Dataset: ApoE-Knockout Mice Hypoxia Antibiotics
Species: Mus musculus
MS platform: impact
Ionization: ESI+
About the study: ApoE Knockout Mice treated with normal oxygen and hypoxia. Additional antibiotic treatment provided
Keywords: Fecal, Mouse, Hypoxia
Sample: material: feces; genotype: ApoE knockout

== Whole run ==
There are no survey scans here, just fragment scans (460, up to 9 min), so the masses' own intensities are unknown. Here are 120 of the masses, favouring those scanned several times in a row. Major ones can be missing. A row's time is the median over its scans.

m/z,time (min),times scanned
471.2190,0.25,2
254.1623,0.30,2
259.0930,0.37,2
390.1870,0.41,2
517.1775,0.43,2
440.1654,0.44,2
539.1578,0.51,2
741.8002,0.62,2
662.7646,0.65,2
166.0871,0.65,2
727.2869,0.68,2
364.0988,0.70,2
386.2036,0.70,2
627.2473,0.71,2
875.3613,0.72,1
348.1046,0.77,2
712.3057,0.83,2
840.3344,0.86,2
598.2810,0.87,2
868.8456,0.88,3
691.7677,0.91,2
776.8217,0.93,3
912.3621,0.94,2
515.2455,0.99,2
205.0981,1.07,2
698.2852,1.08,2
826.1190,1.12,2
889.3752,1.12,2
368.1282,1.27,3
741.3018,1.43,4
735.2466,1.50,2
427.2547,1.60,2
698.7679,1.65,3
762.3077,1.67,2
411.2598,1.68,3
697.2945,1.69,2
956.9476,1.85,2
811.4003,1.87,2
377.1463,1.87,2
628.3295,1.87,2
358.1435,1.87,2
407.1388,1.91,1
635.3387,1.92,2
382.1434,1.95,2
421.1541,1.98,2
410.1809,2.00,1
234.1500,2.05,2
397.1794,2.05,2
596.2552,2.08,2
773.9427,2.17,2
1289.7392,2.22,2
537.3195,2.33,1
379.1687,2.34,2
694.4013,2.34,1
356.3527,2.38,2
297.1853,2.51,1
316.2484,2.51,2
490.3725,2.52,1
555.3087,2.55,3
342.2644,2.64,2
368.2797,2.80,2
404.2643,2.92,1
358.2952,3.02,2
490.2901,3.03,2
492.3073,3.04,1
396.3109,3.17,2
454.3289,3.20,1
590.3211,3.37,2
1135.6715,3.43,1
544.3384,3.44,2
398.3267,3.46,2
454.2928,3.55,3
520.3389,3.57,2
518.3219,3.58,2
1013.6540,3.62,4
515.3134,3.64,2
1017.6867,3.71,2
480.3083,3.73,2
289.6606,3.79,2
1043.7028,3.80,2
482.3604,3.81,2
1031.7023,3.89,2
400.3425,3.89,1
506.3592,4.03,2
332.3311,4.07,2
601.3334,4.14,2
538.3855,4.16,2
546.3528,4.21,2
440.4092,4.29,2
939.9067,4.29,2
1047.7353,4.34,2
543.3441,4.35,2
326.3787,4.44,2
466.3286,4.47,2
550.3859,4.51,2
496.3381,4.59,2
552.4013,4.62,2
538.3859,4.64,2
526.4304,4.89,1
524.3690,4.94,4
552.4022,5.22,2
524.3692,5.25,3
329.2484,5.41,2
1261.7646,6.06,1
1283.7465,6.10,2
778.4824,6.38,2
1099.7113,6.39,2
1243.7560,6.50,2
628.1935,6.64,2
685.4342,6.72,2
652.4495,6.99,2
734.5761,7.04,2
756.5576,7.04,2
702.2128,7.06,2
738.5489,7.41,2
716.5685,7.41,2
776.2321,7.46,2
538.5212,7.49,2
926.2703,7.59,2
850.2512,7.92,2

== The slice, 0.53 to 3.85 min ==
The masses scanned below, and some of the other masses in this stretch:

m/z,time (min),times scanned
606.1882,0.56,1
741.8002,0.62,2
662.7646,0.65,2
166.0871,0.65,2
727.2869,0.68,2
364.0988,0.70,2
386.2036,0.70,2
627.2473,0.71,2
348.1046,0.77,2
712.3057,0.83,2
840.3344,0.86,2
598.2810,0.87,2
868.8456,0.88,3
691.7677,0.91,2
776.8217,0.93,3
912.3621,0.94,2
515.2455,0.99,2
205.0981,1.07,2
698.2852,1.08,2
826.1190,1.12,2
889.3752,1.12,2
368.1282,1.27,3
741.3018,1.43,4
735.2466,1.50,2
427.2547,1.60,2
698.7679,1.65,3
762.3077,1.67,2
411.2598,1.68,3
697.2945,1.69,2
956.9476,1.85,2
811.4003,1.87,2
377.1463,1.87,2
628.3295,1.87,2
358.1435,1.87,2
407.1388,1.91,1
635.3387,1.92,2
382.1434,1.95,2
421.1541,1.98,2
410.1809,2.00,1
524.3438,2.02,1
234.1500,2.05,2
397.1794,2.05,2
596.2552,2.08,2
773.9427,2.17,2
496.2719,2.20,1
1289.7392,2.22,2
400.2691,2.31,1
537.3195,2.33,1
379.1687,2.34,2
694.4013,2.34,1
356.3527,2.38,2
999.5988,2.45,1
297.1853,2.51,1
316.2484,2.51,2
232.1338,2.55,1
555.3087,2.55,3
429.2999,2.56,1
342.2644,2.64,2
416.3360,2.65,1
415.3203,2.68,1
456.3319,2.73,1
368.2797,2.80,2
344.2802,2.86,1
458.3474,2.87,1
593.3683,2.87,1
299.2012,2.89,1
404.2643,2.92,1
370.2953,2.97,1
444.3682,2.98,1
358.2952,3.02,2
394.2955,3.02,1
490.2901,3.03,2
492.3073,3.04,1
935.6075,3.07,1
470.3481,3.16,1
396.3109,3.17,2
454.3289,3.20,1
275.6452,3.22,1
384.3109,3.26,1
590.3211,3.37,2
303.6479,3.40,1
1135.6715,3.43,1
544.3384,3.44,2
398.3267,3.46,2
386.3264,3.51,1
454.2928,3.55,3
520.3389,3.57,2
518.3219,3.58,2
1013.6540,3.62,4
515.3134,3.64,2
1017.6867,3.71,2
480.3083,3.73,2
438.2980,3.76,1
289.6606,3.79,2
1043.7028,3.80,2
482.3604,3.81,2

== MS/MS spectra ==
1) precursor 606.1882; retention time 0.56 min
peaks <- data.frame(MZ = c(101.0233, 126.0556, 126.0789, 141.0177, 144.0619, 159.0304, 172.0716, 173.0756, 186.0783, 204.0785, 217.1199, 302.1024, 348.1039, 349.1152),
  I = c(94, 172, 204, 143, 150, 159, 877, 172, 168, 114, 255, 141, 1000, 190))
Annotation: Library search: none. No formula scored well. Small ions: 126.0556 C6H8NO2+, 101.0233 C4H5O3+.

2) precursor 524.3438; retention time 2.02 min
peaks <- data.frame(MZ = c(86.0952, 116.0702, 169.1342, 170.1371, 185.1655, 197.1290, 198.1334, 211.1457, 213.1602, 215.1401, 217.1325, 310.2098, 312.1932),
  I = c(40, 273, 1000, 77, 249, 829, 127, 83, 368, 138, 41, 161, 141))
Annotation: Likely formula C26H45N5O6 ([M+H]+, ion C26H46N5O6+). Class: Polypeptides.
Assigned peaks: 116.0702 = C5H10NO2+; 169.1342 = C9H17N2O+; 185.1655 = C10H21N2O+; 197.1290 = C10H17N2O2+; 213.1602 = C11H21N2O2+; 215.1401 = C10H19N2O3+; 310.2098 = C11H28N5O5+
Possible structures for C26H45N5O6 [M+H]+ (probability): CC(C)CC(NC(=O)C(N)C(C)C)C(=O)N1CCCC1C(=O)NC(C(=O)N1CCCC1C(=O)O)C(C)C, p=45%; CCC(C)C(NC(=O)C(N)C(C)C)C(=O)N1CCCC1C(=O)NC(C(=O)N1CCCC1C(=O)O)C(C)C (in silico), p=5%; none of these, p=50%

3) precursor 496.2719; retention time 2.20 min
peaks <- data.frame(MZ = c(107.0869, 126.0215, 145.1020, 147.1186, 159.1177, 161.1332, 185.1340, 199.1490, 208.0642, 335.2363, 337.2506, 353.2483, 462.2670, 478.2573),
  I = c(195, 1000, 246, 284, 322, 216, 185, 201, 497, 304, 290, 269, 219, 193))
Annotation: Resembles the [M+H-H2O]+ spectrum of taurohyocholic acid (CC(CCC(=O)NCCS(=O)(=O)O)C1CCC2C3C(O)C(O)C4CC(O)CCC4(C)C3CCC12C, m/z 498.2884); the precursor differs by -H2. That gives C26H42NO6S+. Treat the relationship as a lead only.
Assigned peaks: 126.0215 = C2H8NO3S+; 145.1020 = C11H13+; 159.1177 = C12H15+; 161.1332 = C12H17+; 199.1490 = C15H19+; 208.0642 = C7H14NO4S+; 335.2363 = C24H31O+; 337.2506 = C24H33O+; 353.2483 = C24H33O2+

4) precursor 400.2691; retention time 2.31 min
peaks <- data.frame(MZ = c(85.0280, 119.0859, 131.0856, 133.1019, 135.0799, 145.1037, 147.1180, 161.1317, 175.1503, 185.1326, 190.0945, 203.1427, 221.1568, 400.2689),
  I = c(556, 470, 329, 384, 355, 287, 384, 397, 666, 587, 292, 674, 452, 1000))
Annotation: Level 3: CAR 14:2;O2 | C21H37NO6 | [M+H]+.
Assigned peaks: 85.0280 = C4H5O2+; 119.0859 = C9H11+; 131.0856 = C10H11+; 133.1019 = C10H13+; 135.0799 = C9H11O+; 147.1180 = C11H15+; 161.1317 = C12H17+; 185.1326 = C14H17+; 203.1427 = C14H19O+; 400.2689 = C21H38NO6+ (precursor)

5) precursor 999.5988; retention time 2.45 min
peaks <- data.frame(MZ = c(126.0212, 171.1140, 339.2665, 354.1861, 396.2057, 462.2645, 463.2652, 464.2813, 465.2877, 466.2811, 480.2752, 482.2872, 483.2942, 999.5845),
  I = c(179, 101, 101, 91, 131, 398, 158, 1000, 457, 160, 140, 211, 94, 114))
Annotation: Composition C52H91N2O12S2+; not identified further. Class: Steroids and steroid derivatives.
Assigned peaks: 171.1140 = C8H15N2O2+; 354.1861 = C25H24NO+; 396.2057 = C17H34NO7S+

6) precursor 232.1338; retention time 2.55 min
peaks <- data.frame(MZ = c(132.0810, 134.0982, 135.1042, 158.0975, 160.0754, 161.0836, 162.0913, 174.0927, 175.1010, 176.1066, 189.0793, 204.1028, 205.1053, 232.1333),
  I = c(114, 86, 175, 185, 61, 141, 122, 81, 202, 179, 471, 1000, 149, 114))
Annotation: Composition C14H18NO2+; not identified further.
Assigned peaks: 132.0810 = C9H10N+; 135.1042 = C9H13N+•; 158.0975 = C11H12N+ (loss of C3H6O2); 160.0754 = C10H10NO+ (loss of C4H8O); 161.0836 = C10H11NO+•; 162.0913 = C10H12NO+ (loss of C4H6O); 176.1066 = C11H14NO+ (loss of C3H4O); 189.0793 = C11H11NO2+•; 204.1028 = C12H14NO2+ (loss of C2H4); 232.1333 = C14H18NO2+ (precursor)
Possible structures for C14H17NO2 [M+H]+ (probability): 6-ethoxy-2,2,4-trimethylquinolin-8-one, CCOC1=CC(=O)C2=NC(C)(C)C=C(C)C2=C1, p=16%; none of these, p=84%

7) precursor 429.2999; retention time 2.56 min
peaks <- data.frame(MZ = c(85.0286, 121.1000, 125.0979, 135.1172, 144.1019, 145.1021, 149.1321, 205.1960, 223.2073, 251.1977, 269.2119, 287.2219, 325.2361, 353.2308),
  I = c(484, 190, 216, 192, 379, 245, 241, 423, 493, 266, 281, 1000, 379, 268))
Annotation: Best ion formula, uncertain: C27H41O4+.
Assigned peaks: 85.0286 = C4H5O2+; 135.1172 = C10H15+; 145.1021 = C11H13+; 149.1321 = C11H17+; 205.1960 = C15H25+; 223.2073 = C15H27O+; 269.2119 = C16H29O3+; 287.2219 = C16H31O4+; 325.2361 = C19H33O4+

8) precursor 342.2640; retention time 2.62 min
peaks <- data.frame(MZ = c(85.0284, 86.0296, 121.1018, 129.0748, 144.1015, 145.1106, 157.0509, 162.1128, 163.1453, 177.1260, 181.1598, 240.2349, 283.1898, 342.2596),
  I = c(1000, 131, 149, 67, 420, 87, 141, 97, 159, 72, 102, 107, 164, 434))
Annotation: Level 3: CAR 12:1 | C19H35NO4 | [M+H]+.
Assigned peaks: 85.0284 = C4H5O2+; 121.1018 = C9H13+; 144.1015 = C7H14NO2+; 162.1128 = C7H16NO3+; 181.1598 = C12H21O+; 283.1898 = C16H27O4+ (loss of C3H9N)

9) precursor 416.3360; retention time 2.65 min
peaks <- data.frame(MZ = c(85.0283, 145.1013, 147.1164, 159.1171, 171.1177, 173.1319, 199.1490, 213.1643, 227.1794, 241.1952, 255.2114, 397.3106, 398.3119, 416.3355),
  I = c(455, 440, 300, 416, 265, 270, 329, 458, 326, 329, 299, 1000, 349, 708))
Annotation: acylcarnitine; CAR 16:0;O; C23H45NO5; [M+H]+.
Assigned peaks: 85.0283 = C4H5O2+; 145.1013 = C11H13+; 147.1164 = C11H15+; 159.1171 = C12H15+; 171.1177 = C13H15+; 173.1319 = C13H17+; 199.1490 = C15H19+; 213.1643 = C16H21+; 227.1794 = C17H23+; 416.3355 = C23H46NO5+ (precursor)

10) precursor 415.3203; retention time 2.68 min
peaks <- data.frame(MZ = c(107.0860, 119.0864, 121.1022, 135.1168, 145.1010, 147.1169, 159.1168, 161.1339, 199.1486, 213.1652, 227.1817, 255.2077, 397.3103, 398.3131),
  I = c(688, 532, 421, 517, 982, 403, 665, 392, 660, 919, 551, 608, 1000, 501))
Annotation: Composition C27H43O3+; not identified further. Class: Steroids and steroid derivatives.
Assigned peaks: 107.0860 = C8H11+; 119.0864 = C9H11+; 121.1022 = C9H13+; 135.1168 = C10H15+; 145.1010 = C11H13+; 147.1169 = C11H15+; 159.1168 = C12H15+; 199.1486 = C15H19+; 213.1652 = C16H21+; 397.3103 = C27H41O2+ (loss of H2O)

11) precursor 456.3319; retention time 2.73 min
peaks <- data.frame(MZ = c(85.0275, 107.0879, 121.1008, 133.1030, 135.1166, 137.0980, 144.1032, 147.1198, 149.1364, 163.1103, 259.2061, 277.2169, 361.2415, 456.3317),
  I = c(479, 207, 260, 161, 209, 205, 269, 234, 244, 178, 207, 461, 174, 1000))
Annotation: CAR 18:2;O2, C25H45NO6, [M+H]+; acylcarnitine by its class-specific fragments.
Assigned peaks: 85.0275 = C4H5O2+; 121.1008 = C9H13+; 135.1166 = C10H15+; 277.2169 = C18H29O2+; 456.3317 = C25H46NO6+ (precursor)

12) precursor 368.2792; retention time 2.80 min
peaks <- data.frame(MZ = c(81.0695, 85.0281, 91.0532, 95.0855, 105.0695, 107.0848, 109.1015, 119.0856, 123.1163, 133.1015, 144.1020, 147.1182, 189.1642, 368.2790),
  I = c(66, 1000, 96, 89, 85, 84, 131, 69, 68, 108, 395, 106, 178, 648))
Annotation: Lipid: CAR 14:2 (C21H37NO4, [M+H]+).
Assigned peaks: 81.0695 = C6H9+; 85.0281 = C4H5O2+; 91.0532 = C7H7+; 95.0855 = C7H11+; 105.0695 = C8H9+; 107.0848 = C8H11+; 109.1015 = C8H13+; 119.0856 = C9H11+; 123.1163 = C9H15+; 133.1015 = C10H13+; 144.1020 = C7H14NO2+; 189.1642 = C14H21+; 368.2790 = C21H38NO4+ (precursor)

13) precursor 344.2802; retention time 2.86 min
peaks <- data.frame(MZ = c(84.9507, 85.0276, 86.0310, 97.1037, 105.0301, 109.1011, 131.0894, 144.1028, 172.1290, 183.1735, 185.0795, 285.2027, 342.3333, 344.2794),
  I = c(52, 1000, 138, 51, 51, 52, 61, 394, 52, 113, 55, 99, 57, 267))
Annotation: Composition C19H38NO4+; not identified further. Class: Fatty Acyls.
Assigned peaks: 85.0276 = C4H5O2+; 109.1011 = C8H13+; 144.1028 = C7H14NO2+; 183.1735 = C12H23O+; 344.2794 = C19H38NO4+ (precursor)

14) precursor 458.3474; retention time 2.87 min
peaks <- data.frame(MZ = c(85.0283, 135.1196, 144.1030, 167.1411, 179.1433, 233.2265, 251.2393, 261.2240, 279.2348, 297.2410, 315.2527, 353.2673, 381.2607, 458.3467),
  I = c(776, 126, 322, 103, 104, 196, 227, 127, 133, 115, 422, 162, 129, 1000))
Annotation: Level 3: CAR 18:1;O2 | C25H47NO6 | [M+H]+.
Assigned peaks: 85.0283 = C4H5O2+; 144.1030 = C7H14NO2+; 179.1433 = C12H19O+; 233.2265 = C17H29+; 297.2410 = C18H33O3+; 315.2527 = C18H35O4+; 353.2673 = C21H37O4+; 458.3467 = C25H48NO6+ (precursor)

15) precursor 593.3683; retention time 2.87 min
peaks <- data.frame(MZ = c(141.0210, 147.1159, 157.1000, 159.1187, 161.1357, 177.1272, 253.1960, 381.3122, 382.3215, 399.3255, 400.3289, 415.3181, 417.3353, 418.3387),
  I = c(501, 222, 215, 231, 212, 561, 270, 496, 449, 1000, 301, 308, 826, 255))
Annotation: Likely formula C33H52O9 ([M+H]+, ion C33H53O9+).
Assigned peaks: 147.1159 = C11H15+; 177.1272 = C12H17O+; 253.1960 = C19H25+; 382.3215 = C27H42O+•; 399.3255 = C27H43O2+; 415.3181 = C27H43O3+; 417.3353 = C27H45O3+

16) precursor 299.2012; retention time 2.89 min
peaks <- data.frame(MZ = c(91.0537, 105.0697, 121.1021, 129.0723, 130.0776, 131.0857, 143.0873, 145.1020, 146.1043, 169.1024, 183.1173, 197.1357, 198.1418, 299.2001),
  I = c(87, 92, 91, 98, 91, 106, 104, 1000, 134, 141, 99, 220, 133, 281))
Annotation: Composition C20H27O2+; not identified further.
Assigned peaks: 91.0537 = C7H7+; 105.0697 = C8H9+; 121.1021 = C9H13+; 131.0857 = C10H11+; 145.1020 = C11H13+; 169.1024 = C13H13+; 183.1173 = C14H15+; 299.2001 = C20H27O2+ (precursor)

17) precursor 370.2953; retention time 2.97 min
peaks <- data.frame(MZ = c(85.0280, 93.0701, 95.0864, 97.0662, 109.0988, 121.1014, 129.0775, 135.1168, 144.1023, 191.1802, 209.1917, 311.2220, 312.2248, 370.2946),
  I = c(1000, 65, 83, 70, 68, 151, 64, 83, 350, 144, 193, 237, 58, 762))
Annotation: Lipid: CAR 14:1 (C21H39NO4, [M+H]+). Double-bond position and branching are not determined.
Assigned peaks: 85.0280 = C4H5O2+; 93.0701 = C7H9+; 95.0864 = C7H11+; 121.1014 = C9H13+; 135.1168 = C10H15+; 144.1023 = C7H14NO2+; 191.1802 = C14H23+; 311.2220 = C18H31O4+ (loss of C3H9N); 370.2946 = C21H40NO4+ (precursor)

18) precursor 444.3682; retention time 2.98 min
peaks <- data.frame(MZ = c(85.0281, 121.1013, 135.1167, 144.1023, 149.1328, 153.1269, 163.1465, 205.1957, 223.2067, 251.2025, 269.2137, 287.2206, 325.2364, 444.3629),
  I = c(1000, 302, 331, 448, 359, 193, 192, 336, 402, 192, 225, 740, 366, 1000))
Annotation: [M+H]+ of CAR 18:0;O, C25H49NO5 (rule-based lipid annotation).
Assigned peaks: 85.0281 = C4H5O2+; 121.1013 = C9H13+; 135.1167 = C10H15+; 144.1023 = C7H14NO2+; 149.1328 = C11H17+; 153.1269 = C10H17O+; 205.1957 = C15H25+; 223.2067 = C15H27O+; 287.2206 = C16H31O4+

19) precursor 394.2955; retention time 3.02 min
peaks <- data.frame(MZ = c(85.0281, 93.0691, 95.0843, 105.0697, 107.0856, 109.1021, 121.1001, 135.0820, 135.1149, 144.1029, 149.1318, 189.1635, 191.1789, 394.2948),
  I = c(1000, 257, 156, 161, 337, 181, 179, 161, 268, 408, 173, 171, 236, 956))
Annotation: Composition C23H40NO4+; not identified further. Class: Fatty Acyls.
Assigned peaks: 85.0281 = C4H5O2+; 93.0691 = C7H9+; 105.0697 = C8H9+; 107.0856 = C8H11+; 109.1021 = C8H13+; 121.1001 = C9H13+; 144.1029 = C7H14NO2+; 149.1318 = C11H17+; 189.1635 = C14H21+; 191.1789 = C14H23+; 394.2948 = C23H40NO4+ (precursor)

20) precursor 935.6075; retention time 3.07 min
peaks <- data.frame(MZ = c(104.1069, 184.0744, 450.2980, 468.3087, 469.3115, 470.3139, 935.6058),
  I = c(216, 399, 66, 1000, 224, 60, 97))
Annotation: Composition C44H93N2O14P2+; not identified further. Class: Glycerophospholipids.
Assigned peaks: 104.1069 = C5H14NO+; 184.0744 = C5H15NO4P+; 935.6058 = C44H93N2O14P2+ (precursor)

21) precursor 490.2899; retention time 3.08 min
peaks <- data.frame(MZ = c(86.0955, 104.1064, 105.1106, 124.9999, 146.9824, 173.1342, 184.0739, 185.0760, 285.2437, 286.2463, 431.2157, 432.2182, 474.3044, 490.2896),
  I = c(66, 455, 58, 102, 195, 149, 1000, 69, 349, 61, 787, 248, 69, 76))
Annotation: [M+Na]+ of C22H46NO7P. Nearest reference: LPC 14:0; the fit is partial. The spectrum gives chain length, not branching or attachment site.
Assigned peaks: 86.0955 = C5H12N+; 104.1064 = C5H14NO+; 146.9824 = C2H5NaO4P+; 285.2437 = C17H33O3+; 431.2157 = C19H37NaO7P+ (loss of C3H9N); 490.2896 = C22H46NNaO7P+ (precursor)

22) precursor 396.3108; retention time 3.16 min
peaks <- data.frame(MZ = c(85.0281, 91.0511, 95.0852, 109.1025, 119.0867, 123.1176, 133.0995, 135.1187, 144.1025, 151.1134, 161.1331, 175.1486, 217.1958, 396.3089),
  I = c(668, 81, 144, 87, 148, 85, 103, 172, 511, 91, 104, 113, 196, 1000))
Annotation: Likely formula C23H42NO4 ([M]+, ion C23H42NO4+). Class: Fatty Acyls.
Assigned peaks: 85.0281 = C4H5O2+; 95.0852 = C7H11+; 123.1176 = C9H15+; 144.1025 = C7H14NO2+; 161.1331 = C12H17+; 175.1486 = C13H19+; 217.1958 = C16H25+; 396.3089 = C23H42NO4+ (precursor)

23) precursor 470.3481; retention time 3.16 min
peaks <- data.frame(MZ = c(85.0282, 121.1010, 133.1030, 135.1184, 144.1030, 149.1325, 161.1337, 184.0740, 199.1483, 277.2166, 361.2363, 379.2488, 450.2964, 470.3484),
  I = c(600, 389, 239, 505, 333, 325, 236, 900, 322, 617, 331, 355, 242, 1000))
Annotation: Level 3: CAR 19:2;O2 | C26H47NO6 | [M+H]+.
Assigned peaks: 85.0282 = C4H5O2+; 121.1010 = C9H13+; 144.1030 = C7H14NO2+; 149.1325 = C11H17+; 161.1337 = C12H17+; 199.1483 = C15H19+; 277.2166 = C18H29O2+; 470.3484 = C26H48NO6+ (precursor)

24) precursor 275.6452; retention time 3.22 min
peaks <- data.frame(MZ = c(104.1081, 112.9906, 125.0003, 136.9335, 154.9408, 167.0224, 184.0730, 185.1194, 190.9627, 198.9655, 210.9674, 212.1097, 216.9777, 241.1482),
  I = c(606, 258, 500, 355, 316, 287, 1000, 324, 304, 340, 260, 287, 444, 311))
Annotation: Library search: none. No formula scored well.

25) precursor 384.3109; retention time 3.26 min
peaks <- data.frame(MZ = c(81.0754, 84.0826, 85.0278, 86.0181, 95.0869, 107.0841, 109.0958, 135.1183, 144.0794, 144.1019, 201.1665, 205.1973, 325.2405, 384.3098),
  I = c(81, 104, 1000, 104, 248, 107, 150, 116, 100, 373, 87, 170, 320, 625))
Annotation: Level 3: CAR 15:1 | C22H41NO4 | [M+H]+. The chain is known only by its carbons and double bonds.
Assigned peaks: 85.0278 = C4H5O2+; 144.1019 = C7H14NO2+; 384.3098 = C22H42NO4+ (precursor)

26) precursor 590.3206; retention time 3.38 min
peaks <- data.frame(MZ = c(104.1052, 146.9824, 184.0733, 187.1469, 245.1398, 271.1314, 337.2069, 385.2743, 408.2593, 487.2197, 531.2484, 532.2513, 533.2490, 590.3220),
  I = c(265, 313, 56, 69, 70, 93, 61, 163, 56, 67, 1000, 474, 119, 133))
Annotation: Tentatively the lipid LPC 22:6 (C30H50NO7P, [M+Na]+).
Assigned peaks: 146.9824 = C2H5NaO4P+; 385.2743 = C25H37O3+; 487.2197 = C25H37NaO6P+; 531.2484 = C27H41NaO7P+ (loss of C3H9N); 533.2490 = C26H41NNaO7P+•; 590.3220 = C30H50NNaO7P+ (precursor)

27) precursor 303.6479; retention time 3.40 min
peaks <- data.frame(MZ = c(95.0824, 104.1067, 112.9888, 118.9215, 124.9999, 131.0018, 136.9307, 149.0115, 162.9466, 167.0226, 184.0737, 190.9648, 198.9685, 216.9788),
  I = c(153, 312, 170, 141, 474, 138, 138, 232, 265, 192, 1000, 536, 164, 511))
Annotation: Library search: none. No formula scored well.

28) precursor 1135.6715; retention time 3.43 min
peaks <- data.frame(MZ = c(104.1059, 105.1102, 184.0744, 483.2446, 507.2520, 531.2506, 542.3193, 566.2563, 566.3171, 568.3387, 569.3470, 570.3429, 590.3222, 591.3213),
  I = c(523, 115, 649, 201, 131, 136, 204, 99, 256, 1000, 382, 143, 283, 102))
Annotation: Elutes with scan 26, and the two masses fit one molecule, C30H50NO7P, as [M+Na]+ there and [2M+H]+ here. The ion is then C60H101N2O14P2+.

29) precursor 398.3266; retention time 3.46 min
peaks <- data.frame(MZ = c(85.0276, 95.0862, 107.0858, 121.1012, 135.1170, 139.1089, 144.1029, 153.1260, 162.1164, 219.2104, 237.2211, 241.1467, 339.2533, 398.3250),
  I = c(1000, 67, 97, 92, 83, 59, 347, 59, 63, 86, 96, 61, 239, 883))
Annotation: Fragments are those of a acylcarnitine. Mass fits CAR 16:1, C23H43NO4, as [M+H]+. Double-bond position and branching are not determined.
Assigned peaks: 85.0276 = C4H5O2+; 95.0862 = C7H11+; 107.0858 = C8H11+; 121.1012 = C9H13+; 135.1170 = C10H15+; 144.1029 = C7H14NO2+; 219.2104 = C16H27+; 237.2211 = C16H29O+; 339.2533 = C20H35O4+ (loss of C3H9N); 398.3250 = C23H44NO4+ (precursor)

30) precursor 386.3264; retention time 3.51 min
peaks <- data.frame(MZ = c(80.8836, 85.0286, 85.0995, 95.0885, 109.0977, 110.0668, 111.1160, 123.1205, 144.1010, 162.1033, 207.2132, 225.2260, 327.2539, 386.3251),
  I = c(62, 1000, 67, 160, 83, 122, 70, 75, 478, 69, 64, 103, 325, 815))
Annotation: Fragments are those of a acylcarnitine. Mass fits CAR 15:0, C22H43NO4, as [M+H]+.
Assigned peaks: 85.0286 = C4H5O2+; 111.1160 = C8H15+; 144.1010 = C7H14NO2+; 327.2539 = C19H35O4+ (loss of C3H9N); 386.3251 = C22H44NO4+ (precursor)

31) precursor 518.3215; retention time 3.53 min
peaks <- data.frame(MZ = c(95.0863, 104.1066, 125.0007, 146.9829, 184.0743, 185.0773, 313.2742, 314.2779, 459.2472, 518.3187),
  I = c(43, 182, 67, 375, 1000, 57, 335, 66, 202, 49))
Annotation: Composition C24H50NNaO7P+; not identified further. Class: Glycerophospholipids.
Assigned peaks: 95.0863 = C7H11+; 104.1066 = C5H14NO+; 146.9829 = C2H5NaO4P+; 313.2742 = C19H37O3+; 459.2472 = C21H41NaO7P+ (loss of C3H9N); 518.3187 = C24H50NNaO7P+ (precursor)

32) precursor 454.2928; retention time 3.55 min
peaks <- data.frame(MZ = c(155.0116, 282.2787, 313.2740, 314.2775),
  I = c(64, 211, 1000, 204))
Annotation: [M+H]+ of LPE 16:0, C21H44NO7P (rule-based lipid annotation).
Assigned peaks: 282.2787 = C18H36NO+; 313.2740 = C19H37O3+

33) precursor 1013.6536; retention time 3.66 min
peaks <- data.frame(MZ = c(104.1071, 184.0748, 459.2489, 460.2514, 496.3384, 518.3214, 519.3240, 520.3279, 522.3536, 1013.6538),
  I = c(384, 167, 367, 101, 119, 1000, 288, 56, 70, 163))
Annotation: Composition C48H100N2NaO14P2+; not identified further.
Assigned peaks: 104.1071 = C5H14NO+; 184.0748 = C12H10NO+; 1013.6538 = C48H100N2NaO14P2+ (precursor)

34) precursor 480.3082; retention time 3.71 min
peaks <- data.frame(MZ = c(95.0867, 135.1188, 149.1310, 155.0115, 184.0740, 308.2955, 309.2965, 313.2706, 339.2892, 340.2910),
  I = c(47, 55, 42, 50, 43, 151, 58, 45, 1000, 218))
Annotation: [M+H]+ of LPE 18:1, C23H46NO7P (rule-based lipid annotation).
Assigned peaks: 95.0867 = C7H11+; 155.0115 = C3H8O5P+; 308.2955 = C20H38NO+; 339.2892 = C21H39O3+

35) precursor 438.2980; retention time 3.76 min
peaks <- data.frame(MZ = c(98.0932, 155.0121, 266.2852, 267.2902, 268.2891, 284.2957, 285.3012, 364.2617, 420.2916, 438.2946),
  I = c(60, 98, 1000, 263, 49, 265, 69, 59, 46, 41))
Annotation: Likely formula C21H44NO6P ([M+H]+, ion C21H45NO6P+). Class: Glycerophospholipids.
Assigned peaks: 266.2852 = C18H36N+; 284.2957 = C18H38NO+; 364.2617 = C18H39NO4P+ (loss of C3H6O2); 438.2946 = C21H45NO6P+ (precursor)

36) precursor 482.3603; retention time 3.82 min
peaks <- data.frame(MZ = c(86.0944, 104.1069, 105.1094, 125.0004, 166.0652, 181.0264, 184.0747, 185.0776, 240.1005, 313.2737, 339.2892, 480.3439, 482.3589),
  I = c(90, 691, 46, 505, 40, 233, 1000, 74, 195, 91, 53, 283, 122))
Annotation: [M+H]+ of C24H52NO6P. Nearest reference: LPC O-16:0; the fit is partial. The spectrum gives chain length, not branching or attachment site. Compound class: ether lysophosphatidylcholine.
Assigned peaks: 104.1069 = C5H14NO+; 125.0004 = C2H6O4P+; 181.0264 = C5H10O5P+; 482.3589 = C24H53NO6P+ (precursor)

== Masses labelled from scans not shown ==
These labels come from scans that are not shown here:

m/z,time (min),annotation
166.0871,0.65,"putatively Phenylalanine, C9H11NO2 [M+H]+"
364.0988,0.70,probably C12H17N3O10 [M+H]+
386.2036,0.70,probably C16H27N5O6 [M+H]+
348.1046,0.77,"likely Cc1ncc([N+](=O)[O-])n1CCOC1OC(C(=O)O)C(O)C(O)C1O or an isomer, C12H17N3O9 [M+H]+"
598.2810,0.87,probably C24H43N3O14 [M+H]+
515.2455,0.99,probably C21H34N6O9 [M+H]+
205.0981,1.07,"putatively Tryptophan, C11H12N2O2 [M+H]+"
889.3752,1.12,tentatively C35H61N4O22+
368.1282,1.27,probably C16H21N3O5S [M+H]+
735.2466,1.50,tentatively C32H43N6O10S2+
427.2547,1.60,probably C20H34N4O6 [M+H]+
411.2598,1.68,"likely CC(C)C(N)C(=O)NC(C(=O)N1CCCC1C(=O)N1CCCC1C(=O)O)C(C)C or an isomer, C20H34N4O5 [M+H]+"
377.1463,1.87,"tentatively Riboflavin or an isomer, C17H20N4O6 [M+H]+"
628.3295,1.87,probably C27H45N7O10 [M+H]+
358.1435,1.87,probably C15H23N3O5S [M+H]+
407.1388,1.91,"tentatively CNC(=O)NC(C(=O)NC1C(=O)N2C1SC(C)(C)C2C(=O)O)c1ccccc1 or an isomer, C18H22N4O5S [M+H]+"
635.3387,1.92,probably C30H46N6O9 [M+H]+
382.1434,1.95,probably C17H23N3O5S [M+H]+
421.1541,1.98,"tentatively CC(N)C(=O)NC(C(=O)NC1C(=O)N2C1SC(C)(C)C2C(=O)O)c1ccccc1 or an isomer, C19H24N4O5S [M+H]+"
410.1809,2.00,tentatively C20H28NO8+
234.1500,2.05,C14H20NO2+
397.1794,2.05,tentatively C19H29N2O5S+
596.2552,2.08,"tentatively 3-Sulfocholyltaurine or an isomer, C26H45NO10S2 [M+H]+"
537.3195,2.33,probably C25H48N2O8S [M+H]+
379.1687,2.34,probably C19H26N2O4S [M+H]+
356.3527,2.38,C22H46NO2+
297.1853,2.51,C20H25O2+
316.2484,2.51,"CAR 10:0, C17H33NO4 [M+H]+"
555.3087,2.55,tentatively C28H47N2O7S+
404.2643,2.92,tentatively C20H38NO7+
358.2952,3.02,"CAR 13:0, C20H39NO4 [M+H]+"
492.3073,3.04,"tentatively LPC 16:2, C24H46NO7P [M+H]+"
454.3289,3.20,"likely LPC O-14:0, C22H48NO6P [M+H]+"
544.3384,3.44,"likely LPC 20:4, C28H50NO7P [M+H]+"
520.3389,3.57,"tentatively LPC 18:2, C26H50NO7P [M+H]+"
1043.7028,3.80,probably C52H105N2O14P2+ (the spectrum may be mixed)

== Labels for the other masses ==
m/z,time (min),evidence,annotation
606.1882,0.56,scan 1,unlabelled
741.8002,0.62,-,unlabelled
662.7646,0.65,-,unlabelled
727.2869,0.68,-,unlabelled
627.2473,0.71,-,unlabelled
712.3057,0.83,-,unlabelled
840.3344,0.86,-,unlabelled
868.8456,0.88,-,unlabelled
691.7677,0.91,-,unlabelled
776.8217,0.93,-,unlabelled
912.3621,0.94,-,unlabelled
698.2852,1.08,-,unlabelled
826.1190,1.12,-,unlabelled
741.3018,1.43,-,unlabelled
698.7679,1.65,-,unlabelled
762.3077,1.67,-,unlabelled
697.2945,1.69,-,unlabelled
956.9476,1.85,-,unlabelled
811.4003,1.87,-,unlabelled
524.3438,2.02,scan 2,probably C26H45N5O6 [M+H]+
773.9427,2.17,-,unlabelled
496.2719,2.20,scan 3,C26H42NO6S+
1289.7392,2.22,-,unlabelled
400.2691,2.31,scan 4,"CAR 14:2;O2, C21H37NO6 [M+H]+"
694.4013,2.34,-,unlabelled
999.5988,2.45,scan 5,C52H91N2O12S2+
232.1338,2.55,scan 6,C14H18NO2+
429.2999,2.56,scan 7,tentatively C27H41O4+
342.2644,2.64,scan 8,"CAR 12:1, C19H35NO4 [M+H]+"
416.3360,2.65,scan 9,"CAR 16:0;O, C23H45NO5 [M+H]+"
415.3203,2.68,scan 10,C27H43O3+
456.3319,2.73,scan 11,"CAR 18:2;O2, C25H45NO6 [M+H]+"
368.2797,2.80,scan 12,"CAR 14:2, C21H37NO4 [M+H]+"
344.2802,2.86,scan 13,C19H38NO4+
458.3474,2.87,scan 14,"CAR 18:1;O2, C25H47NO6 [M+H]+"
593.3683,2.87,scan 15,probably C33H52O9 [M+H]+
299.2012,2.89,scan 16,C20H27O2+
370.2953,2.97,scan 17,"CAR 14:1, C21H39NO4 [M+H]+"
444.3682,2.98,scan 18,"CAR 18:0;O, C25H49NO5 [M+H]+"
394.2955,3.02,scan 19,C23H40NO4+
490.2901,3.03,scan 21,"tentatively LPC 14:0 or an isomer, C22H46NO7P [M+Na]+"
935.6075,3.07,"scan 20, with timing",probably [2M+H]+ of the molecule that gives 490.2901 (tentatively LPC 14:0 or an isomer)
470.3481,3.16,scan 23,"CAR 19:2;O2, C26H47NO6 [M+H]+"
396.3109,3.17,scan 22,probably C23H42NO4 [M]+
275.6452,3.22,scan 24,unlabelled
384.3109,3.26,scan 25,"CAR 15:1, C22H41NO4 [M+H]+"
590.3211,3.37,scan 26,"tentatively LPC 22:6, C30H50NO7P [M+Na]+"
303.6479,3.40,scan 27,unlabelled
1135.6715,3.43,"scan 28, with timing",probably [2M+H]+ of the molecule that gives 590.3211 (tentatively LPC 22:6)
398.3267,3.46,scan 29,"CAR 16:1, C23H43NO4 [M+H]+"
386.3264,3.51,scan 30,"CAR 15:0, C22H43NO4 [M+H]+"
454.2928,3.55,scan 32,"LPE 16:0, C21H44NO7P [M+H]+"
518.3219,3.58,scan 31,C24H50NNaO7P+
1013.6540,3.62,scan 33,C48H100N2NaO14P2+
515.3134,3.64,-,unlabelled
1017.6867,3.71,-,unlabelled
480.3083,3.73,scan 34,"LPE 18:1, C23H46NO7P [M+H]+"
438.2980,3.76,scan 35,probably C21H44NO6P [M+H]+
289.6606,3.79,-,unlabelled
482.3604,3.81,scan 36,"tentatively LPC O-16:0 or an isomer, C24H52NO6P [M+H]+"

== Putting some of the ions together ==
- At 3.03 min, 2 masses probably come from one molecule, tentatively LPC 14:0 or an isomer (C22H46NO7P): 490.2901 [M+Na]+ and 935.6075 [2M+H]+.
- At 3.37 min, 2 masses probably come from one molecule, tentatively LPC 22:6 (C30H50NO7P): 590.3211 [M+Na]+ and 1135.6715 [2M+H]+.